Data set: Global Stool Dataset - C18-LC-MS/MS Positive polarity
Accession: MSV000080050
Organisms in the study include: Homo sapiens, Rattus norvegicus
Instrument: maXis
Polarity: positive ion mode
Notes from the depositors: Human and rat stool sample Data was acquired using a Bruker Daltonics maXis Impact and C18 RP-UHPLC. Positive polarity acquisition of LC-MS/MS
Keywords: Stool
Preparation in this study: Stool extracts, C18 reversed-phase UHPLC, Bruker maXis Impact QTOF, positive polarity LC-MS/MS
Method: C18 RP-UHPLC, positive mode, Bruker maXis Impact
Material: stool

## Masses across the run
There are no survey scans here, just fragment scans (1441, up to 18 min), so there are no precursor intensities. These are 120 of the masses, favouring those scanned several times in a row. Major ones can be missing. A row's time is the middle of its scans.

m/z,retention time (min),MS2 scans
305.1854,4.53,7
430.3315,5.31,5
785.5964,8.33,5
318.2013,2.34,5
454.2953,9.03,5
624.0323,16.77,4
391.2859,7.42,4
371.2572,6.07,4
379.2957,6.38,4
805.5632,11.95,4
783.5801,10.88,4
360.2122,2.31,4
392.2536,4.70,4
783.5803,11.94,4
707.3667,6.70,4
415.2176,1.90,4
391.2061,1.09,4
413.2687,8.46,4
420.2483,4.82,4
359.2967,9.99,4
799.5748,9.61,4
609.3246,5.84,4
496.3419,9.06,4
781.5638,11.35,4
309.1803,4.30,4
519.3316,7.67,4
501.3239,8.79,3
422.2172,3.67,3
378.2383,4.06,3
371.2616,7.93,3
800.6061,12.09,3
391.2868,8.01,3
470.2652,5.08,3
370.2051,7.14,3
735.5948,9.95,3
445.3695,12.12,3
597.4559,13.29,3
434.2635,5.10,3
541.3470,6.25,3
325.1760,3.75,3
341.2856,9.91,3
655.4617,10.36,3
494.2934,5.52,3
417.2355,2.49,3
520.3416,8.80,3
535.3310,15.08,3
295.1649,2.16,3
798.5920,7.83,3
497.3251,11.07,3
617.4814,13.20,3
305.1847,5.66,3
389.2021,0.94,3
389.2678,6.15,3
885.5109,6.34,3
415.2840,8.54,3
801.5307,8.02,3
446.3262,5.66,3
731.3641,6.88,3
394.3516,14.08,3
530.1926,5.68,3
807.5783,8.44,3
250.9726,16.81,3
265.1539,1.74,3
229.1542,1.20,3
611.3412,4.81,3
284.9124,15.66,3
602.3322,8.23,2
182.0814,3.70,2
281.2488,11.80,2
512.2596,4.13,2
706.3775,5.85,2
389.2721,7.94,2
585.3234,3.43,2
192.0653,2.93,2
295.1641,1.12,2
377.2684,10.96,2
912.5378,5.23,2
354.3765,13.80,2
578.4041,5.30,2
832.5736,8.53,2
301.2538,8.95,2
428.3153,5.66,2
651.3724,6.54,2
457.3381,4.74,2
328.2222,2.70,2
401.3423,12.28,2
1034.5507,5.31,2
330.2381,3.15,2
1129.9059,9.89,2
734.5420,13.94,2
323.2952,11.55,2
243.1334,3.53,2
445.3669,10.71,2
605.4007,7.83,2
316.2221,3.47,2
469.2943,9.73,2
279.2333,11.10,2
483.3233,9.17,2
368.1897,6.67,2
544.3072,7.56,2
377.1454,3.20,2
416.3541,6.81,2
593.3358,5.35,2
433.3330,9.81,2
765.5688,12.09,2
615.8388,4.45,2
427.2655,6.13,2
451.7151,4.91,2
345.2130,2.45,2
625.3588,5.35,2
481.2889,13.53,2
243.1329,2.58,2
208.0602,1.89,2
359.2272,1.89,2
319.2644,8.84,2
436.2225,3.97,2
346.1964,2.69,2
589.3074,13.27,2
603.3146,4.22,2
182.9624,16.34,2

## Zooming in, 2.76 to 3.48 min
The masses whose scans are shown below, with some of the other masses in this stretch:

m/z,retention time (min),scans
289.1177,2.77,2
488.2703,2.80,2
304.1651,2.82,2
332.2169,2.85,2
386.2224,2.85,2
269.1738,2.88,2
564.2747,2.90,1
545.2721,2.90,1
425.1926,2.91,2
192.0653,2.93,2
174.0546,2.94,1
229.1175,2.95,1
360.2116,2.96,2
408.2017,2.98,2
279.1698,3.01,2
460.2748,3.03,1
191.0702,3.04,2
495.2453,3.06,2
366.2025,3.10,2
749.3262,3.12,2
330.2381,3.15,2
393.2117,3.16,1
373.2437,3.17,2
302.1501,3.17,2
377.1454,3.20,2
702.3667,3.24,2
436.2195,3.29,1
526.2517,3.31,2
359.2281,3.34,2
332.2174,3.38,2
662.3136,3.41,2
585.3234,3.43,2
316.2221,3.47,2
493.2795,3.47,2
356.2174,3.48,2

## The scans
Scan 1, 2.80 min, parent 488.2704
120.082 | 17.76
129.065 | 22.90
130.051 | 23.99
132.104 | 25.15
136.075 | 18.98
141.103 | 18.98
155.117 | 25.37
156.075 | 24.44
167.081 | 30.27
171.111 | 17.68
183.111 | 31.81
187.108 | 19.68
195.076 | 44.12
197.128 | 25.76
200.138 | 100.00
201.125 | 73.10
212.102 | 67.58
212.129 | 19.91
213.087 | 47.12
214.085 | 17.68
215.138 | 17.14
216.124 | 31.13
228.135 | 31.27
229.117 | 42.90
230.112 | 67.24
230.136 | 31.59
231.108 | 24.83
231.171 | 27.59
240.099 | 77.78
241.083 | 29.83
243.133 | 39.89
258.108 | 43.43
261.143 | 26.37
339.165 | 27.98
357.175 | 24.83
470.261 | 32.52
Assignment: Mass differences fit H2O to 470.261. Likely formula C21H37N5O8 ([M+H]+, ion C21H38N5O8+). This scan alone may not settle the call.

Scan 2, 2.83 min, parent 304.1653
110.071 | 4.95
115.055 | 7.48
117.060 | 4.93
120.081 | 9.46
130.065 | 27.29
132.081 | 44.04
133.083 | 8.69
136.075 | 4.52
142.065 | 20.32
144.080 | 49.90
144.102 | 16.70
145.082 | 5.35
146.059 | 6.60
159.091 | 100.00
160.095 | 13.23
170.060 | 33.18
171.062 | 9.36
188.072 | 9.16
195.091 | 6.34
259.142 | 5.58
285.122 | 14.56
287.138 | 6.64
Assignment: Fragments: 159.091 C10H11N2+, 144.080 C10H10N+. [M+H]+ of C16H21N3O3; a weak lead is tryptophylvaline, CC(C)C(NC(=O)C(N)Cc1c[nH]c2ccccc12)C(=O)O or something close to it. Class: Carboxylic acids and derivatives.

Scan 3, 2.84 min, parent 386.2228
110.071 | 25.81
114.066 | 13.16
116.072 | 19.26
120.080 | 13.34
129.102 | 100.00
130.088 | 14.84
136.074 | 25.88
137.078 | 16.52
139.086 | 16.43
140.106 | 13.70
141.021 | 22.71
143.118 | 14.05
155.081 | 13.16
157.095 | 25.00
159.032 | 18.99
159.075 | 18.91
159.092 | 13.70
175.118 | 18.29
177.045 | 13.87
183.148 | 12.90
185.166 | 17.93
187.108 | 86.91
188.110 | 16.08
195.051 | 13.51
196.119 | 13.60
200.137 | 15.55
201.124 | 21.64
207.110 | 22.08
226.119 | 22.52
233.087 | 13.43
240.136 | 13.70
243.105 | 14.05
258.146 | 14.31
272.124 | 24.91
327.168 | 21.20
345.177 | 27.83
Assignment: Small ions: 130.088 C6H12NO2+, 116.072 C5H10NO2+. No confident formula. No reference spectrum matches.

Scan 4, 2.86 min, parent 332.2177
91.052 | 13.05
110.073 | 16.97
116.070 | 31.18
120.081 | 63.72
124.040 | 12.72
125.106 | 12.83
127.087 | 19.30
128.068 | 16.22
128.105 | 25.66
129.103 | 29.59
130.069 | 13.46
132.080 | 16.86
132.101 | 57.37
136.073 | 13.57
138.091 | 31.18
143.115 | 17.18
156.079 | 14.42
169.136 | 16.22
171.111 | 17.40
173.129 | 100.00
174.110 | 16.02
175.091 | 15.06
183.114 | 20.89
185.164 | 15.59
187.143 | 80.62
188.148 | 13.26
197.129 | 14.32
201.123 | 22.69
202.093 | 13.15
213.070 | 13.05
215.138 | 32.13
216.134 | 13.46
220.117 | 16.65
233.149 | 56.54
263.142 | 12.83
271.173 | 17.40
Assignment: Tentative composition C15H30N3O5+. This spectrum alone may not be enough to confirm it.

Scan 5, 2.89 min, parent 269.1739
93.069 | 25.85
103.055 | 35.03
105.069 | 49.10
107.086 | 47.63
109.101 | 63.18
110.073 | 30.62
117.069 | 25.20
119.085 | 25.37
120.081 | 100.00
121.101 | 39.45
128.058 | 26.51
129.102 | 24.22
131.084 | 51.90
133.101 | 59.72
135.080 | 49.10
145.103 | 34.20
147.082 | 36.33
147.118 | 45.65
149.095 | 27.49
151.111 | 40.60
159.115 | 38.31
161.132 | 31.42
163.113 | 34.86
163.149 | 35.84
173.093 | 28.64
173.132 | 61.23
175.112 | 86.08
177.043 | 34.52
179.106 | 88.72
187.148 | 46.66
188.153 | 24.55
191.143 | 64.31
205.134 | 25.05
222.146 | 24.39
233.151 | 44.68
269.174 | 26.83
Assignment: Mass differences fit 2 H2O to 233.151. Small ions: 163.149 C12H19+, 107.086 C8H11+. No confident formula. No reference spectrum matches.

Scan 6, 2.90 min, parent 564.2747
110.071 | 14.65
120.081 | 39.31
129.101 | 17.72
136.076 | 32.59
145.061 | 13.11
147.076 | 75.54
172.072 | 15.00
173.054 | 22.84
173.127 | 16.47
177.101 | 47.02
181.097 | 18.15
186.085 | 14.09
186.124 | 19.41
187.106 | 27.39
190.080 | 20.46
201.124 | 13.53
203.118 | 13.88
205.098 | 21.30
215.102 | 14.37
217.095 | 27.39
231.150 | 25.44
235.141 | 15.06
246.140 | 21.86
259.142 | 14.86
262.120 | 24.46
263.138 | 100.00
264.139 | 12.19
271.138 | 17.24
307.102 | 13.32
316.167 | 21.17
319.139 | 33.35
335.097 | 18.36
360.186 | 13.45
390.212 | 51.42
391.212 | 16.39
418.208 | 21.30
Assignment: Likely formula C26H37N5O9 ([M+H]+, ion C26H38N5O9+). This scan alone may not settle the call.
Chance of each structure for C26H37N5O9 [M+H]+: CC(NC(=O)C1CCCN1C(=O)C(NC(=O)C(Cc1ccccc1)NC(=O)C(N)CCC(=O)O)C(C)O)C(=O)O (in silico) 0.10; something else 0.90

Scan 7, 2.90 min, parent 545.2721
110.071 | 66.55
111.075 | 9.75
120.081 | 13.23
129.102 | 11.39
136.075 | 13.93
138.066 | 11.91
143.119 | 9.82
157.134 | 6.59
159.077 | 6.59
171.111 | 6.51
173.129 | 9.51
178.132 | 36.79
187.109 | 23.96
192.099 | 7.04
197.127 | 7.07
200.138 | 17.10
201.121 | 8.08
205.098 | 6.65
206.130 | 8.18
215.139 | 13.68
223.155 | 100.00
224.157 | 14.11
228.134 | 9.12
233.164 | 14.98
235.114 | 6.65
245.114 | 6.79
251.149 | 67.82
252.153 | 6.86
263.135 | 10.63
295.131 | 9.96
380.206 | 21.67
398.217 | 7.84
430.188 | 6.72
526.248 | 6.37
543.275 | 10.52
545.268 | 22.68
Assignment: Assigned product ions: 187.109 C8H15N2O3+, 136.075 C8H10NO+, 110.071 C5H8N3+. Likely formula C26H36N6O7 ([M+H]+, ion C26H37N6O7+). Class: Polypeptides.
Chance of each structure for C26H36N6O7 [M+H]+: CCC(C)C(NC(=O)C(N)Cc1cnc[nH]1)C(=O)NC(Cc1ccccc1)C(=O)NC(CCC(=O)O)C(=O)O (in silico) 0.05; CC(C)CC(NC(=O)C(N)Cc1cnc[nH]1)C(=O)NC(Cc1ccccc1)C(=O)NC(CCC(=O)O)C(=O)O (in silico) 0.05; something else 0.90

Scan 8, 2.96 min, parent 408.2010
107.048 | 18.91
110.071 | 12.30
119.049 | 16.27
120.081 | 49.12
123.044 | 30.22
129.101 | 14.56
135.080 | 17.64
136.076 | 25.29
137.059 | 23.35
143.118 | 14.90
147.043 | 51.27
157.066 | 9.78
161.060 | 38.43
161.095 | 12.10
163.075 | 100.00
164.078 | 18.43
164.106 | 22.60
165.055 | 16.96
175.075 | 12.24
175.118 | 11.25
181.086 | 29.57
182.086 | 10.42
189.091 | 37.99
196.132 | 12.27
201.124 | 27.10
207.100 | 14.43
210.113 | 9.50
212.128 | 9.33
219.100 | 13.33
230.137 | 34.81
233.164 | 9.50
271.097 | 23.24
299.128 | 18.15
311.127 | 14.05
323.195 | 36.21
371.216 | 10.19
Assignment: Fragments: 189.091 C12H13O2+, 163.075 C10H11O2+, 161.060 C10H9O2+, 147.043 C9H7O2+. Ion formula C21H30NO7+; adduct and structure open.

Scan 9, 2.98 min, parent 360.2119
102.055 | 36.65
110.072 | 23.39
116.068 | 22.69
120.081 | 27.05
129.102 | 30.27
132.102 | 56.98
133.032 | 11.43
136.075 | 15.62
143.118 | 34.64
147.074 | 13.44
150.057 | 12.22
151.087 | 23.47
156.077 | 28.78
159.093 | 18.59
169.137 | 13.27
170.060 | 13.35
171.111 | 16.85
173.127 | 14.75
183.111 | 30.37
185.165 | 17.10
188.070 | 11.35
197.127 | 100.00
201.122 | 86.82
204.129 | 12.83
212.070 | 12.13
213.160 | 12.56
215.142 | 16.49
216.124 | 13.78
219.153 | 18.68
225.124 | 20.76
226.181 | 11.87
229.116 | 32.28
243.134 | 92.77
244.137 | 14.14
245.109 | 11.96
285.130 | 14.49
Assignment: Tentative composition C16H30N3O6+. This scan alone may not settle the call.

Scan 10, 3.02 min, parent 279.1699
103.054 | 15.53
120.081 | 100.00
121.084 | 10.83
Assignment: Fragment formulas: 120.081 C8H10N+, 103.054 C8H7+. [M+H]+ of C15H22N2O3; a weak lead is 2-[[(2S)-2-amino-3-phenylpropanoyl]amino]hexanoic acid, CCCCC(NC(=O)C(N)Cc1ccccc1)C(=O)O or something close to it.

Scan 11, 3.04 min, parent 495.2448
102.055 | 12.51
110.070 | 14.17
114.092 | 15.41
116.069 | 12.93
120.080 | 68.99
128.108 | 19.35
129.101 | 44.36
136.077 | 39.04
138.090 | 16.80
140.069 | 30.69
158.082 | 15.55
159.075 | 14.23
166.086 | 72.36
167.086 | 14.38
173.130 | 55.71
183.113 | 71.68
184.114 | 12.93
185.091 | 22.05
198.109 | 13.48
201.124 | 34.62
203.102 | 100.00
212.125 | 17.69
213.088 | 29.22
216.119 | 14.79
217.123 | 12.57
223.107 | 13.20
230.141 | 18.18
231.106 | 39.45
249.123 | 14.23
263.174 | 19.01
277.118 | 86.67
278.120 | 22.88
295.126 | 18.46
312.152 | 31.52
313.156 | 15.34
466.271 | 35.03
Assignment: Assigned ions: 277.118 C14H17N2O4+, 203.102 C8H15N2O4+, 183.113 C9H15N2O2+, 173.130 C8H17N2O2+, 166.086 C9H12NO2+, 120.080 C8H10N+. Likely formula C23H34N4O8 ([M+H]+, ion C23H35N4O8+).
Chance of each structure for C23H34N4O8 [M+H]+: CC(C)C(N)C(=O)NC(C(=O)NC(CCC(=O)O)C(=O)NC(Cc1ccccc1)C(=O)O)C(C)O (in silico) 0.17; something else 0.83

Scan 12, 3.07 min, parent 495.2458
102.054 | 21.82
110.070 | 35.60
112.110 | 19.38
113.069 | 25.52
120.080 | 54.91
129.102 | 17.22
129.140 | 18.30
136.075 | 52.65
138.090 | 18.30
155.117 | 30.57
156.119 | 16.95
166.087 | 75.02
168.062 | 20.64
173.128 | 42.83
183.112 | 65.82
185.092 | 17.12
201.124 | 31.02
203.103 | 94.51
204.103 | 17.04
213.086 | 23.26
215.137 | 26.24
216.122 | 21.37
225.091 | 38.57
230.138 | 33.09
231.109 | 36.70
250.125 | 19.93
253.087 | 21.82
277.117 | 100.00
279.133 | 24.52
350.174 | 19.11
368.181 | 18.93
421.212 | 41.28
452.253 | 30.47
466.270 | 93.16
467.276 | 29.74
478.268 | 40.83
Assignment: Likely formula C23H34N4O8 ([M+H]+, ion C23H35N4O8+). This scan alone may not settle the call.
Chance of each structure for C23H34N4O8 [M+H]+: CC(C)C(N)C(=O)NC(C(=O)NC(CCC(=O)O)C(=O)NC(Cc1ccccc1)C(=O)O)C(C)O (in silico) 0.14; something else 0.86

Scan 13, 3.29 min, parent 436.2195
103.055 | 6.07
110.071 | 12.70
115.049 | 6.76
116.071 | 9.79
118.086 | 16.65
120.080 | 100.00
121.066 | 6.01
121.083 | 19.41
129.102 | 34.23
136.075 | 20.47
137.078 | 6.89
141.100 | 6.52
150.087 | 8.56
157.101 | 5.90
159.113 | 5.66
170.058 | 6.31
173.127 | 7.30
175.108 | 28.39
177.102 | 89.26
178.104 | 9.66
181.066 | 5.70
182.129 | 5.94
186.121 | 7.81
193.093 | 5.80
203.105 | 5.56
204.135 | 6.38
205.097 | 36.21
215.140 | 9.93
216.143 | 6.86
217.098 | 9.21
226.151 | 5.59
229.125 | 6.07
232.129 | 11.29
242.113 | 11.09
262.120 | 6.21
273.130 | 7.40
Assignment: Assigned product ions: 205.097 C11H13N2O2+, 177.102 C10H13N2O+, 129.102 C6H13N2O+, 120.080 C8H10N+. Likely formula C20H29N5O6 ([M+H]+, ion C20H30N5O6+).
Chance of each structure for C20H29N5O6 [M+H]+: CC(C)C(NC(=O)CNC(=O)CNC(=O)C(Cc1ccccc1)NC(=O)CN)C(=O)O (in silico) 0.20; something else 0.80

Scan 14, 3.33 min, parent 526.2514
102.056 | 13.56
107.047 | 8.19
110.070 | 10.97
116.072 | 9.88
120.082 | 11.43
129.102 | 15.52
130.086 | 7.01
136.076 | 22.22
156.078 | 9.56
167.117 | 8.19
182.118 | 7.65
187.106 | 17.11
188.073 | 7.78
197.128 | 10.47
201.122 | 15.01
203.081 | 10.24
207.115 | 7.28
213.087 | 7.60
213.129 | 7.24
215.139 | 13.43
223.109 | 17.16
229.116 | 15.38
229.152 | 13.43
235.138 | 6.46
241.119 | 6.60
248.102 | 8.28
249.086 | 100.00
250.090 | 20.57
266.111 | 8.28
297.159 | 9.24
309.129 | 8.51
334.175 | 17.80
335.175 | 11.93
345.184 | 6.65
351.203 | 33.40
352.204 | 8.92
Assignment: Small ions: 116.072 C5H10NO2+, 102.056 C4H8NO2+. No confident formula. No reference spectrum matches.

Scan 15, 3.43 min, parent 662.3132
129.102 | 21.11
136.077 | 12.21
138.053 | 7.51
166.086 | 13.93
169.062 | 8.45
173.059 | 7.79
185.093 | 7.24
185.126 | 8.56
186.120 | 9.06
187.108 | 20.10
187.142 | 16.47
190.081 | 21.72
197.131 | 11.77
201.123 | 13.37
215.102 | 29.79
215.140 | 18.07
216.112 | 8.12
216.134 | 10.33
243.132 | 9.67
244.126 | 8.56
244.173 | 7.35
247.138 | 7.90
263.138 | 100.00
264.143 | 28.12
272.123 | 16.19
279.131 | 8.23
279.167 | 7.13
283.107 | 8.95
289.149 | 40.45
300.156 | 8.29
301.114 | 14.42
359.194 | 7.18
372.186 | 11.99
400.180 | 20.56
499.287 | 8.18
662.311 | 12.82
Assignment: Assigned ions: 187.108 C8H15N2O3+, 129.102 C6H13N2O+. Likely formula C30H43N7O10 ([M+H]+, ion C30H44N7O10+). Class: Carboxylic acids and derivatives.
Chance of each structure for C30H43N7O10 [M+H]+: CC(C)C(N)C(=O)NC(CC(=O)O)C(=O)NCC(=O)NC(CCC(N)=O)C(=O)N1CCCC1C(=O)NC(Cc1ccccc1)C(=O)O (in silico) 0.20; something else 0.80

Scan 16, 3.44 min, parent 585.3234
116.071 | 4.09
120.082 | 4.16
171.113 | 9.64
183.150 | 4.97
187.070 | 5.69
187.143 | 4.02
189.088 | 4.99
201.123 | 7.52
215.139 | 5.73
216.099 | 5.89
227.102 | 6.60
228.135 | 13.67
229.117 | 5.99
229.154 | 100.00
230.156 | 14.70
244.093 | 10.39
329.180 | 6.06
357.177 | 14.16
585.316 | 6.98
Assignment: Fragments: 244.093 C9H14N3O5+, 228.135 C10H18N3O3+, 201.123 C9H17N2O3+, 171.113 C8H15N2O2+. Likely formula C26H44N6O9 ([M+H]+, ion C26H45N6O9+). Class: Polypeptides.

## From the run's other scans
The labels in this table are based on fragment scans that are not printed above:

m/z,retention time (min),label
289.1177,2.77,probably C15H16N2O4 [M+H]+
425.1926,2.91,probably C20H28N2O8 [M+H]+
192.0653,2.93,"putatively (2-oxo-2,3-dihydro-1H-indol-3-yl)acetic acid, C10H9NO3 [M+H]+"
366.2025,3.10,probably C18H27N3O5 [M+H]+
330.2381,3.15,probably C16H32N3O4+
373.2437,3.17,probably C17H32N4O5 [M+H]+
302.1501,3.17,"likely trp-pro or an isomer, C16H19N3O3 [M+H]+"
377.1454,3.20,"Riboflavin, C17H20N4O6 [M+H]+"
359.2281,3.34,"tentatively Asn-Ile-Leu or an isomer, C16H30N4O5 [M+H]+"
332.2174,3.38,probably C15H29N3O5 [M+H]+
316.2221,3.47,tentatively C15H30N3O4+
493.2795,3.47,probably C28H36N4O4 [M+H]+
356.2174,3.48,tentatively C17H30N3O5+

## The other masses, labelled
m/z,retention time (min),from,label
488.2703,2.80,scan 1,probably C21H37N5O8 [M+H]+
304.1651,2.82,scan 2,"tentatively tryptophylvaline or an isomer, C16H21N3O3 [M+H]+"
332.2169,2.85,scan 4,tentatively C15H30N3O5+
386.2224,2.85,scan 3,unlabelled
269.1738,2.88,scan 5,unlabelled
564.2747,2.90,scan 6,probably C26H37N5O9 [M+H]+
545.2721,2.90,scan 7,probably C26H36N6O7 [M+H]+
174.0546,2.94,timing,"probably [M+H-H2O]+ of the molecule that gives 192.0653 (putatively (2-oxo-2,3-dihydro-1H-indol-3-yl)acetic acid)"
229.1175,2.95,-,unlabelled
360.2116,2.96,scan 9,tentatively C16H30N3O6+
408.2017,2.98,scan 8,C21H30NO7+
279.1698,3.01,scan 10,"tentatively 2-[[(2S)-2-amino-3-phenylpropanoyl]amino]hexanoic acid or an isomer, C15H22N2O3 [M+H]+"
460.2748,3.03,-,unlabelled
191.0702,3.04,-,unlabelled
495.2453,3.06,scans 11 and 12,probably C23H34N4O8 [M+H]+
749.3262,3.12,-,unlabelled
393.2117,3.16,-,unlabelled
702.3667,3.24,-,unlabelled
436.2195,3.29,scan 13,probably C20H29N5O6 [M+H]+
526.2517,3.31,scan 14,unlabelled
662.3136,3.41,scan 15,probably C30H43N7O10 [M+H]+
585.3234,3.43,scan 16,probably C26H44N6O9 [M+H]+

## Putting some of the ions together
- At 2.93 min, 2 masses probably come from one molecule, putatively (2-oxo-2,3-dihydro-1H-indol-3-yl)acetic acid (C10H9NO3): 192.0653 [M+H]+ and 174.0546 [M+H-H2O]+.